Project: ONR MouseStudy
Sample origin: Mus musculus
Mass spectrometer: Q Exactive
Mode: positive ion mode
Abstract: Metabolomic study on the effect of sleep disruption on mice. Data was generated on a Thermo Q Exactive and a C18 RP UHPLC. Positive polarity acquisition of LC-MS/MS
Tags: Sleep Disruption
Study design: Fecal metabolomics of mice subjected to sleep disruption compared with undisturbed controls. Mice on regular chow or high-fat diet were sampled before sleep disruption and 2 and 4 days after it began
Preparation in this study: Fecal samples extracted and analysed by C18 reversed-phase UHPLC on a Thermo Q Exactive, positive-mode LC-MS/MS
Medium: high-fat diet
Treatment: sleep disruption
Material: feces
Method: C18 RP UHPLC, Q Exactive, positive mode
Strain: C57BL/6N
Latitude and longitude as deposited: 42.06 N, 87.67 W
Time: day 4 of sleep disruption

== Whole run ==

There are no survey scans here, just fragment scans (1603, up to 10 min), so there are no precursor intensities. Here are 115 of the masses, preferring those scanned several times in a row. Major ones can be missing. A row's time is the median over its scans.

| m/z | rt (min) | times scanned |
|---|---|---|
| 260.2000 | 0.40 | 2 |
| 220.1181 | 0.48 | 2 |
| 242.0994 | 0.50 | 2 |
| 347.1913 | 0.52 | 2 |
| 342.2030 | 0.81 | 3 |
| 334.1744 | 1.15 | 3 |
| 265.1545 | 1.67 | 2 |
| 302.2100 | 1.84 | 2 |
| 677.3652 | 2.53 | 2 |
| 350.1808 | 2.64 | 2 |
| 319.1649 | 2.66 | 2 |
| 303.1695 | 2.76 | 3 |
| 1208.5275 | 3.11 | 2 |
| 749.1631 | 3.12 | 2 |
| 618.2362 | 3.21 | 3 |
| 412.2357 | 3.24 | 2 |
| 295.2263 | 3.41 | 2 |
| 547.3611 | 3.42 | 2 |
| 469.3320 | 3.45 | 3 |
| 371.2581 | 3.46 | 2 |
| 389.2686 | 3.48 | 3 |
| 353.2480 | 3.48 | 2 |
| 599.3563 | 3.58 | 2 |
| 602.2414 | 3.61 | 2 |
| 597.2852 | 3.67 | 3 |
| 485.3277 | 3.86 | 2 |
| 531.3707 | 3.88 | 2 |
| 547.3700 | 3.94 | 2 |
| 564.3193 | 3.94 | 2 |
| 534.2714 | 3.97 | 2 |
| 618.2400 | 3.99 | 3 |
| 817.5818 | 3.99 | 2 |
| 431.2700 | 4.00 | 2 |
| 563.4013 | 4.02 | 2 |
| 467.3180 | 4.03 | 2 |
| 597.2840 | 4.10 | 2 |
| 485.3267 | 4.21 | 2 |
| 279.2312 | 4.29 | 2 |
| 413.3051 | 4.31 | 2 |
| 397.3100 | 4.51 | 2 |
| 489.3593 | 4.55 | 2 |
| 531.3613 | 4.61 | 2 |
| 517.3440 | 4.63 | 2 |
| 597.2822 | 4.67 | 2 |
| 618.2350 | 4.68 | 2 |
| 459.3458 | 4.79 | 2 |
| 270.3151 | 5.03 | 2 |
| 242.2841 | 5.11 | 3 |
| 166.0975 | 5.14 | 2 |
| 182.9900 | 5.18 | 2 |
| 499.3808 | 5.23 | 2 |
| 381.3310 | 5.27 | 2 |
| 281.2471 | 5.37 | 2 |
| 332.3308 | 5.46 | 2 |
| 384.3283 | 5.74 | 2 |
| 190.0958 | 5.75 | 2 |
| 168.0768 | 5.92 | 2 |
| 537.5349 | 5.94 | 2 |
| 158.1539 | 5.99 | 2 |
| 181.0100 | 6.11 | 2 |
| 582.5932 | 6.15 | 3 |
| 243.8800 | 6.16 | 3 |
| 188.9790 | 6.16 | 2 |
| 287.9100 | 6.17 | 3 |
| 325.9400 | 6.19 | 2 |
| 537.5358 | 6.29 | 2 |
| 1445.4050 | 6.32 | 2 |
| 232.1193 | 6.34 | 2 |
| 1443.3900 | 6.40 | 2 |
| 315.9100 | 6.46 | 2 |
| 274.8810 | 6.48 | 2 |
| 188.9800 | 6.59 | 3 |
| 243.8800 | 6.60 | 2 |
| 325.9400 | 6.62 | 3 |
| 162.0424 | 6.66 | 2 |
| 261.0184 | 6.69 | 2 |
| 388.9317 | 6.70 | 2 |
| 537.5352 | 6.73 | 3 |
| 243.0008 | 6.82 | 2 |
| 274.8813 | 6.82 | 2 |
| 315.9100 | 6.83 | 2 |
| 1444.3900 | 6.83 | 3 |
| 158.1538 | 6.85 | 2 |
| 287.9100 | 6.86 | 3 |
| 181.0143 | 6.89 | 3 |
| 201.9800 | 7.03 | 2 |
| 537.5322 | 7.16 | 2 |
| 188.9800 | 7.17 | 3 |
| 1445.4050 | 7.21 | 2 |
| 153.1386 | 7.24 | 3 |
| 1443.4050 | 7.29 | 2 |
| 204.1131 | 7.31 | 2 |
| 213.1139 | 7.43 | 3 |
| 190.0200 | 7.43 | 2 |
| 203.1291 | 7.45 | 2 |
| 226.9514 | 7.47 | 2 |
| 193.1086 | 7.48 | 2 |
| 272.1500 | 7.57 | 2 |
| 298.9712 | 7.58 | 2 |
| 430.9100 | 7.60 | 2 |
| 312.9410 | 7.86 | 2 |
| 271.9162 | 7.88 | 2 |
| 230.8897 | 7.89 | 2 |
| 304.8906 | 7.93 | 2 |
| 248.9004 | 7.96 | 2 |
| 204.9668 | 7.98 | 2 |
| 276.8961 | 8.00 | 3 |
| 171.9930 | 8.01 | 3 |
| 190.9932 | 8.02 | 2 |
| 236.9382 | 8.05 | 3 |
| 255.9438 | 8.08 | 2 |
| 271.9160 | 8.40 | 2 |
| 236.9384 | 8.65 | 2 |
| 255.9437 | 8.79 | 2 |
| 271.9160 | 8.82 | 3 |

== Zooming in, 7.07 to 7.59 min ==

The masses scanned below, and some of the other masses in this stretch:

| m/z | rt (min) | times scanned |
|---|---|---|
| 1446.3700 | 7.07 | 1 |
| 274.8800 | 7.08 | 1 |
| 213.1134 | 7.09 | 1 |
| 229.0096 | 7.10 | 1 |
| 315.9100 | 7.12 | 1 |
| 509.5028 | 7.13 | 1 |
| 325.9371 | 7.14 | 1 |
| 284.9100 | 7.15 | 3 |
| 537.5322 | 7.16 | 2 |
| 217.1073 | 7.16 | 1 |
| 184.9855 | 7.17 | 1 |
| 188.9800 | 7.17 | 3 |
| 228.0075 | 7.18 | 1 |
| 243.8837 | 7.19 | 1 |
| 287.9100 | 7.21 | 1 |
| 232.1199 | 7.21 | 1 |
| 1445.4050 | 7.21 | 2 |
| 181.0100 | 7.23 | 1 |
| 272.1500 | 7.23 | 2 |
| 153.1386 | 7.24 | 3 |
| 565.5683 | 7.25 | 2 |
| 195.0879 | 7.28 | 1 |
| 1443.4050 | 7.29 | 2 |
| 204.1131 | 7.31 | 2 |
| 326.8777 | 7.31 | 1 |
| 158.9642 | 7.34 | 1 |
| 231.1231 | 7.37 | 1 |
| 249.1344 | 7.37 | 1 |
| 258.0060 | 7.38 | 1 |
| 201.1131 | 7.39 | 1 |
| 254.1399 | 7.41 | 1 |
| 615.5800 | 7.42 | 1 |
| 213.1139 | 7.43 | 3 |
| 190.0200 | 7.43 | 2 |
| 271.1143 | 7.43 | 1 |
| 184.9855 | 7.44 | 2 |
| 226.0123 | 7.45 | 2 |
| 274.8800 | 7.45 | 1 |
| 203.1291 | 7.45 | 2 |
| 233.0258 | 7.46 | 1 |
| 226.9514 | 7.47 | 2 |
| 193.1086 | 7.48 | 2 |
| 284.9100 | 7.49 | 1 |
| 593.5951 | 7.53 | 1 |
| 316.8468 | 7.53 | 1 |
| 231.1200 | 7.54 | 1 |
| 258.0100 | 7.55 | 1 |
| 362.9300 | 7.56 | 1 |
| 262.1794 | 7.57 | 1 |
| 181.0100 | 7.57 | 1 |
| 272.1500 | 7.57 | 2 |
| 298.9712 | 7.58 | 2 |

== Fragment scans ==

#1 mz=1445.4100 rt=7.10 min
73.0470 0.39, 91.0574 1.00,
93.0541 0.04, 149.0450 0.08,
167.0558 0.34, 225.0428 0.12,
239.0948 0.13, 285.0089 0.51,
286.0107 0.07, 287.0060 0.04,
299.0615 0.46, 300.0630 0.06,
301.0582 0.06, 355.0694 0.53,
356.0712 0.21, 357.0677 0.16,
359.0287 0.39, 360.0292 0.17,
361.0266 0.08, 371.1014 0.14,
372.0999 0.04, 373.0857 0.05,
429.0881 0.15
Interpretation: Likely siloxane background ion.

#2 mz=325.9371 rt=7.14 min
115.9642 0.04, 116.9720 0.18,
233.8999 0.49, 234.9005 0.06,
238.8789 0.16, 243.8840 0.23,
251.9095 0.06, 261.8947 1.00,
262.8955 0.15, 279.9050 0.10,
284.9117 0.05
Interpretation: Likely inorganic or metal-containing ion.

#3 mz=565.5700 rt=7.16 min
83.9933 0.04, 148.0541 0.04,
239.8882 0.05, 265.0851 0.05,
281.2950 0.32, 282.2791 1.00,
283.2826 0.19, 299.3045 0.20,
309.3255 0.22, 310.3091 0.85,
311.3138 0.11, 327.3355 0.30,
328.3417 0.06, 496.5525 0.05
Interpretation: Likely N-[2-(hexadecanoylamino)ethyl]octadecanamide, CCCCCCCCCCCCCCCCCC(=O)NCCNC(=O)CCCCCCCCCCCCCCC or a close isomer (C36H72N2O2, [M+H]+). Likely class: Fatty Acyls.
Peak formulas, by exact mass: 327.3355: C20H43N2O+; 310.3091: C20H40NO+; 309.3255: C20H41N2+; 299.3045: C18H39N2O+; 282.2791: C18H36NO+; 281.2950: C18H37N2+

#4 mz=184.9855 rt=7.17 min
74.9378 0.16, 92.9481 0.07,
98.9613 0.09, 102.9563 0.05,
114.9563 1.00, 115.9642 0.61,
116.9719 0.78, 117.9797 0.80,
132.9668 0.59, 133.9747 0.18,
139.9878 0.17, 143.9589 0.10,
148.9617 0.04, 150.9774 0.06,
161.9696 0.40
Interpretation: Likely inorganic or metal-containing ion.

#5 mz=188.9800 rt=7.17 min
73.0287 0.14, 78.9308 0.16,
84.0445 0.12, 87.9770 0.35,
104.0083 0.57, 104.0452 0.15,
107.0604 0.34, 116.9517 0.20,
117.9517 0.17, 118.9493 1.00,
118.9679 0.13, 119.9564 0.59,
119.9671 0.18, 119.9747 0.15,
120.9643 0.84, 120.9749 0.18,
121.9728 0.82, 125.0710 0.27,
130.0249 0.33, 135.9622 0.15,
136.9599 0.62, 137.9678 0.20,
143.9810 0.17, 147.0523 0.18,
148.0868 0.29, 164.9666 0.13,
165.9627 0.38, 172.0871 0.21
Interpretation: Likely inorganic or metal-containing ion. This scan alone may not settle the call.

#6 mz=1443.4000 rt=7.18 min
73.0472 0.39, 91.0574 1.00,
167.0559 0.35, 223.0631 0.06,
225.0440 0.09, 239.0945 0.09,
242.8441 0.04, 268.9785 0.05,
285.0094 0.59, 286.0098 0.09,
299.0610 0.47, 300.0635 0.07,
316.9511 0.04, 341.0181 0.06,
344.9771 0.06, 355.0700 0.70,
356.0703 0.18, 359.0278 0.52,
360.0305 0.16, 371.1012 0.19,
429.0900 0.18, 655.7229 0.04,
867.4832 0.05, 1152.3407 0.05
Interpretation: Likely siloxane background ion.

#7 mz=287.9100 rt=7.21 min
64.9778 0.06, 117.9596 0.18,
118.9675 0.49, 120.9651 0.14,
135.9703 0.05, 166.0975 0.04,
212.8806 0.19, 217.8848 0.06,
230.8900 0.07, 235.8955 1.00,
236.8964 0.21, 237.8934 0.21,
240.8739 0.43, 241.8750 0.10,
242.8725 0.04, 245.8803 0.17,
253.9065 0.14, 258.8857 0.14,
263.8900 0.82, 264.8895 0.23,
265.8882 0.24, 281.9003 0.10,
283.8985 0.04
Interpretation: Likely inorganic or metal-containing ion.

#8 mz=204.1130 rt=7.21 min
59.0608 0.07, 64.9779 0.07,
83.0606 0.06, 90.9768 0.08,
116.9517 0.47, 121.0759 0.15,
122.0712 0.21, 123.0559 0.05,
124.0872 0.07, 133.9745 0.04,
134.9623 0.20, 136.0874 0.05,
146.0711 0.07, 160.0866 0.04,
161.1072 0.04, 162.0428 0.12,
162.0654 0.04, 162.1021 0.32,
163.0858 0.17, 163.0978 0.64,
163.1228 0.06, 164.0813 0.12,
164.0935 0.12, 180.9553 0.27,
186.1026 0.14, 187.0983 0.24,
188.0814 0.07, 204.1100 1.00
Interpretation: Precursor loses H2O to 186.1026, C2H2O to 162.1021. Small ions: 162.1021 C9H12N3+, 161.1072 C10H13N2+, 160.0866 C9H10N3+, 121.0759 C7H9N2+, 83.0606 C4H7N2+, 59.0608 C2H7N2+.

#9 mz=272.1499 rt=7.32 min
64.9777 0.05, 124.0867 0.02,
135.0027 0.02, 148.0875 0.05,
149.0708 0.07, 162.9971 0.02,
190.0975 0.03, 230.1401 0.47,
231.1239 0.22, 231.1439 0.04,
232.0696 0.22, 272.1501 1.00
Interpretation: Precursor loses C2H2O to 230.1401. Small ions: 124.0867 C6H10N3+.

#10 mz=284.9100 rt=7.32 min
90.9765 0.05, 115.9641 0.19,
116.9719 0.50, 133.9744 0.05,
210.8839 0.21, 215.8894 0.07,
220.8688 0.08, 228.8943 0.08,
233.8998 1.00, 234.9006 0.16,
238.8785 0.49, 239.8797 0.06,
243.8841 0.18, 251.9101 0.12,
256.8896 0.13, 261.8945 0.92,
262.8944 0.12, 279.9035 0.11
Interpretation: Likely inorganic or metal-containing ion.

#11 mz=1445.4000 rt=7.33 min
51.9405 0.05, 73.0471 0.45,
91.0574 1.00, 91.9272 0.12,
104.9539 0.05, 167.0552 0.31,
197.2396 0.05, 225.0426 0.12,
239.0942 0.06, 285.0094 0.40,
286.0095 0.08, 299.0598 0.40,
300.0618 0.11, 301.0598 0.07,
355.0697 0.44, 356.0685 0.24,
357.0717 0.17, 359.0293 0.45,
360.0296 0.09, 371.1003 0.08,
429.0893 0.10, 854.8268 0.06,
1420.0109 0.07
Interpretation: Likely siloxane background ion.

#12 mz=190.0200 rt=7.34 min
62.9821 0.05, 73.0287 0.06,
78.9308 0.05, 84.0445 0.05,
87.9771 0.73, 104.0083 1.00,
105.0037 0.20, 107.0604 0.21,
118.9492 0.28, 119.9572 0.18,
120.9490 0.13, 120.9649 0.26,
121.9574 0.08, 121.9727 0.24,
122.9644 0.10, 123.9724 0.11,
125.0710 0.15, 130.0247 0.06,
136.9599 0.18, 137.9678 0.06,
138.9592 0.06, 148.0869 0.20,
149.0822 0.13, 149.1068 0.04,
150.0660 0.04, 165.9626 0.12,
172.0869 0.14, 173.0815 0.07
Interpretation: Not annotated.

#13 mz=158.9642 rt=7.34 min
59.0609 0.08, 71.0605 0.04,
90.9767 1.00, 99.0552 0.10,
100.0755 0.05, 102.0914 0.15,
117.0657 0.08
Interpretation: Likely salt cluster ion. This scan alone may not settle the call.

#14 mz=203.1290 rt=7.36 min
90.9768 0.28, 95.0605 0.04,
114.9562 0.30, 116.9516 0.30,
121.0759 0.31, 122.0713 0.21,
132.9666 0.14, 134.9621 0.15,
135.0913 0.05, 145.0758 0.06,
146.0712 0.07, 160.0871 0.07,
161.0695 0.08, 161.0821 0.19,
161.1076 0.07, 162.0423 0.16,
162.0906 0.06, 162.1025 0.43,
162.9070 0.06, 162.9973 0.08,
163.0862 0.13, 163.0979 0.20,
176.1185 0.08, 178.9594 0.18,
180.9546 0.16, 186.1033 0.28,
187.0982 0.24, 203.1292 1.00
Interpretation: Best ion formula, uncertain: C11H15N4+.
Peak formulas, by exact mass: 203.1292: C11H15N4+ (precursor); 187.0982: C10H11N4+; 186.1033: C11H12N3+; 176.1185: C10H14N3+; 163.0979: C8H11N4+; 162.1025: C9H12N3+; 162.0906: C8H10N4+•; 161.1076: C10H13N2+; 161.0821: C8H9N4+; 160.0871: C9H10N3+; 146.0712: C8H8N3+; 145.0758: C9H9N2+; 135.0913: C8H11N2+; 122.0713: C6H8N3+; 121.0759: C7H9N2+; 95.0605: C5H7N2+

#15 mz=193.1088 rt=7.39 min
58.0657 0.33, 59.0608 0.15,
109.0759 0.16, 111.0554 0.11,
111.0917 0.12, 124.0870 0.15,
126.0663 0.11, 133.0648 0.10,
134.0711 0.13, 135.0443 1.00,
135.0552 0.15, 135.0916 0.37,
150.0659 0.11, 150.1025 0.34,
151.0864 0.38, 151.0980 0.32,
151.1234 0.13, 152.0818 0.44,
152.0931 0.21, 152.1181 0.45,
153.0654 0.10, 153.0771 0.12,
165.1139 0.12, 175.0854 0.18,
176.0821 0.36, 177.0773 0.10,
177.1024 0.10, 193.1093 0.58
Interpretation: Best ion formula, uncertain: C9H13N4O+. Another ion of the same compound would help confirm this.
Peak formulas, by exact mass: 193.1093: C9H13N4O+ (precursor); 177.0773: C8H9N4O+; 176.0821: C9H10N3O+; 165.1139: C8H13N4+; 153.0771: C6H9N4O+; 152.0818: C7H10N3O+; 151.0980: C7H11N4+; 151.0864: C8H11N2O+; 150.1025: C8H12N3+; 150.0659: C7H8N3O+; 135.0916: C8H11N2+; 135.0552: C7H7N2O+; 134.0711: C7H8N3+; 126.0663: C5H8N3O+; 124.0870: C6H10N3+; 111.0917: C6H11N2+; 111.0554: C5H7N2O+; 109.0759: C6H9N2+; 59.0608: C2H7N2+; 58.0657: C3H8N+

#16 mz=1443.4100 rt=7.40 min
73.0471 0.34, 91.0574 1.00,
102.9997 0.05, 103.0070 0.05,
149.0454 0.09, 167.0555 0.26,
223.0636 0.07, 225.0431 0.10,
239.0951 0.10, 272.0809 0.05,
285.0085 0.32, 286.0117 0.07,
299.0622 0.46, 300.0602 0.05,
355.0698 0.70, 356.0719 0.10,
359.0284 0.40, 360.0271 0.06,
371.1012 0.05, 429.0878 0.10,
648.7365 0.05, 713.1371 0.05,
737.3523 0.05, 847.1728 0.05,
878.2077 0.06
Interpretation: Likely siloxane background ion.

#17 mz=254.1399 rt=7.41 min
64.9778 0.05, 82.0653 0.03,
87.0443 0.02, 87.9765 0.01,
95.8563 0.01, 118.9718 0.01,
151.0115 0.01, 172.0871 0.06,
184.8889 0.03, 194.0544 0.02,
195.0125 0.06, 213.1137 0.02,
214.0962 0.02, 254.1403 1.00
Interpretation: Small ions: 87.0443 C4H7O2+, 82.0653 C5H8N+.

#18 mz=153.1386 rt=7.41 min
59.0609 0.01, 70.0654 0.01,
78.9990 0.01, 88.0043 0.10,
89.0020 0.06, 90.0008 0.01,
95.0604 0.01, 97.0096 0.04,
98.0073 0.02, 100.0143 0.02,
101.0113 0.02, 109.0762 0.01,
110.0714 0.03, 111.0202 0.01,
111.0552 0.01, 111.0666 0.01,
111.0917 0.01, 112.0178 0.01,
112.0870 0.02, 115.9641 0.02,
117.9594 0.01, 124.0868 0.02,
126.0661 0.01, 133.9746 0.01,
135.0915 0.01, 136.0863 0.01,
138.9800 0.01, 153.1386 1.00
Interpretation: Best ion formula, uncertain: C9H17N2+. The call may need more than this one scan.

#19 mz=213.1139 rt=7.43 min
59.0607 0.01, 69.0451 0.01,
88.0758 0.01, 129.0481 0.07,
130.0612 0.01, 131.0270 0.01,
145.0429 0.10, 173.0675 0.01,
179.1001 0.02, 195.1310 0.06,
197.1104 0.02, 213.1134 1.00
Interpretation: Small ions: 69.0451 C3H5N2+, 59.0607 C2H7N2+.

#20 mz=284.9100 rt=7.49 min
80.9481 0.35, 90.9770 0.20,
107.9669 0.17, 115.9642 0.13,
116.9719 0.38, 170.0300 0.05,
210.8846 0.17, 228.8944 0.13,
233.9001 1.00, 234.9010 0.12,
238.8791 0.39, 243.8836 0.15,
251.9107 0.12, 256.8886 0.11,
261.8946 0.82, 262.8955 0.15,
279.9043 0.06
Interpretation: Likely inorganic or metal-containing ion.

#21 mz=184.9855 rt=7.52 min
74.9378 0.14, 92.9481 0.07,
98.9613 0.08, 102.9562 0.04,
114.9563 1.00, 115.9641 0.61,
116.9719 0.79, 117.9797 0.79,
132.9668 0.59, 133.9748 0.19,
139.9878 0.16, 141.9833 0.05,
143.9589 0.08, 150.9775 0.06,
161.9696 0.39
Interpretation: Likely inorganic or metal-containing ion.

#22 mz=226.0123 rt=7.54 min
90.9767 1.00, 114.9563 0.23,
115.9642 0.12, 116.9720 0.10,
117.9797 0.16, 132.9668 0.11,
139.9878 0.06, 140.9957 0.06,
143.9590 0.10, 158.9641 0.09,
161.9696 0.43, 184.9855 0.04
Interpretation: Likely inorganic or metal-containing ion.

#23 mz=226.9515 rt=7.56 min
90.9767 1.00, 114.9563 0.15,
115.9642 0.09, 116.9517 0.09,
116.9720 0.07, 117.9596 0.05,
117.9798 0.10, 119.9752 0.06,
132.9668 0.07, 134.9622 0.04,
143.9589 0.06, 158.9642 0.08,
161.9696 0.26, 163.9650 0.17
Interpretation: Likely salt cluster ion.

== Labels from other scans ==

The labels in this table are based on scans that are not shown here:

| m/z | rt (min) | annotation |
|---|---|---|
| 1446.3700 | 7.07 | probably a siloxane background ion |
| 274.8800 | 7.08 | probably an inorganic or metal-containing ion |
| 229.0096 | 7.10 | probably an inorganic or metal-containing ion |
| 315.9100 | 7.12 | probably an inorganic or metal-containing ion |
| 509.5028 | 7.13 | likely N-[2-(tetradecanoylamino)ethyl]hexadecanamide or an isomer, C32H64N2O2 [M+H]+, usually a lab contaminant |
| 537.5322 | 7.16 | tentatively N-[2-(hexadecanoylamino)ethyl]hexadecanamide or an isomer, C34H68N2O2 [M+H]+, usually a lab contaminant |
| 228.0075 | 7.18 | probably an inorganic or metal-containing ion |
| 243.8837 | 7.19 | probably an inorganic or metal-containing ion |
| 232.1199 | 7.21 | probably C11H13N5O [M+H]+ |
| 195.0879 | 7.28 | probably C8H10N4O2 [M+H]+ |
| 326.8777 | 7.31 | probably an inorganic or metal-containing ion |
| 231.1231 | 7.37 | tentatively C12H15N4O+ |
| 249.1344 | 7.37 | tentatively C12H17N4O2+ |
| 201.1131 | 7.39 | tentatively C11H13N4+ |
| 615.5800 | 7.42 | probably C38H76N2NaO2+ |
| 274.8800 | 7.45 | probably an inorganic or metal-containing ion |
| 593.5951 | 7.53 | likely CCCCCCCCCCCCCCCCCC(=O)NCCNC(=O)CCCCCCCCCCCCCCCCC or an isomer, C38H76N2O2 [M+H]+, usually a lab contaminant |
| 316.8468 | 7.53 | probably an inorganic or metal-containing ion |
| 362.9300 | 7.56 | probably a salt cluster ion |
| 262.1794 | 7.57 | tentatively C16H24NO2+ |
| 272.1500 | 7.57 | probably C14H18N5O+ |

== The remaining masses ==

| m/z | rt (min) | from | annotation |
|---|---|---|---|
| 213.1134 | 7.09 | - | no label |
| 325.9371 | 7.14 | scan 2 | probably an inorganic or metal-containing ion |
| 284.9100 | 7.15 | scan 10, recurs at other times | probably an inorganic or metal-containing ion (perhaps background, or a peak's tail) |
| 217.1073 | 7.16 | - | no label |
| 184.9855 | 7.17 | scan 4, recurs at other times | probably an inorganic or metal-containing ion (perhaps background, or a peak's tail) |
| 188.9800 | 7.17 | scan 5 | probably an inorganic or metal-containing ion |
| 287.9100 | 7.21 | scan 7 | probably an inorganic or metal-containing ion |
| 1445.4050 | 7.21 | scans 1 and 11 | probably a siloxane background ion |
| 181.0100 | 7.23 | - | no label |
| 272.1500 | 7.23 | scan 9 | no label |
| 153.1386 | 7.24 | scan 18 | tentatively C9H17N2+ |
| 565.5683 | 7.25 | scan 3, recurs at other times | likely N-[2-(hexadecanoylamino)ethyl]octadecanamide or an isomer, C36H72N2O2 [M+H]+, usually a lab contaminant (perhaps background, or a peak's tail) |
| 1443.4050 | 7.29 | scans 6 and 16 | probably a siloxane background ion |
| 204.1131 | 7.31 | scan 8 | no label |
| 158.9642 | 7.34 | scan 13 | probably a salt cluster ion |
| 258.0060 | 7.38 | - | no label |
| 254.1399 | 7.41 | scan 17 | no label |
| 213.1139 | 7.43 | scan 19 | no label |
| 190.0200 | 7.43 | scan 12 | no label |
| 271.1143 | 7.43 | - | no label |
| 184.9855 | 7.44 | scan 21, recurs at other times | probably an inorganic or metal-containing ion (perhaps background, or a peak's tail) |
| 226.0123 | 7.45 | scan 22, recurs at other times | probably an inorganic or metal-containing ion (perhaps background, or a peak's tail) |
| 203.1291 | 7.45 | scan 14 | tentatively C11H15N4+ |
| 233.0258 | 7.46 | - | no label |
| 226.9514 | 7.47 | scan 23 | probably a salt cluster ion |
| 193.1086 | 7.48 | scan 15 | tentatively C9H13N4O+ |
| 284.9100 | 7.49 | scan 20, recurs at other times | probably an inorganic or metal-containing ion (perhaps background, or a peak's tail) |
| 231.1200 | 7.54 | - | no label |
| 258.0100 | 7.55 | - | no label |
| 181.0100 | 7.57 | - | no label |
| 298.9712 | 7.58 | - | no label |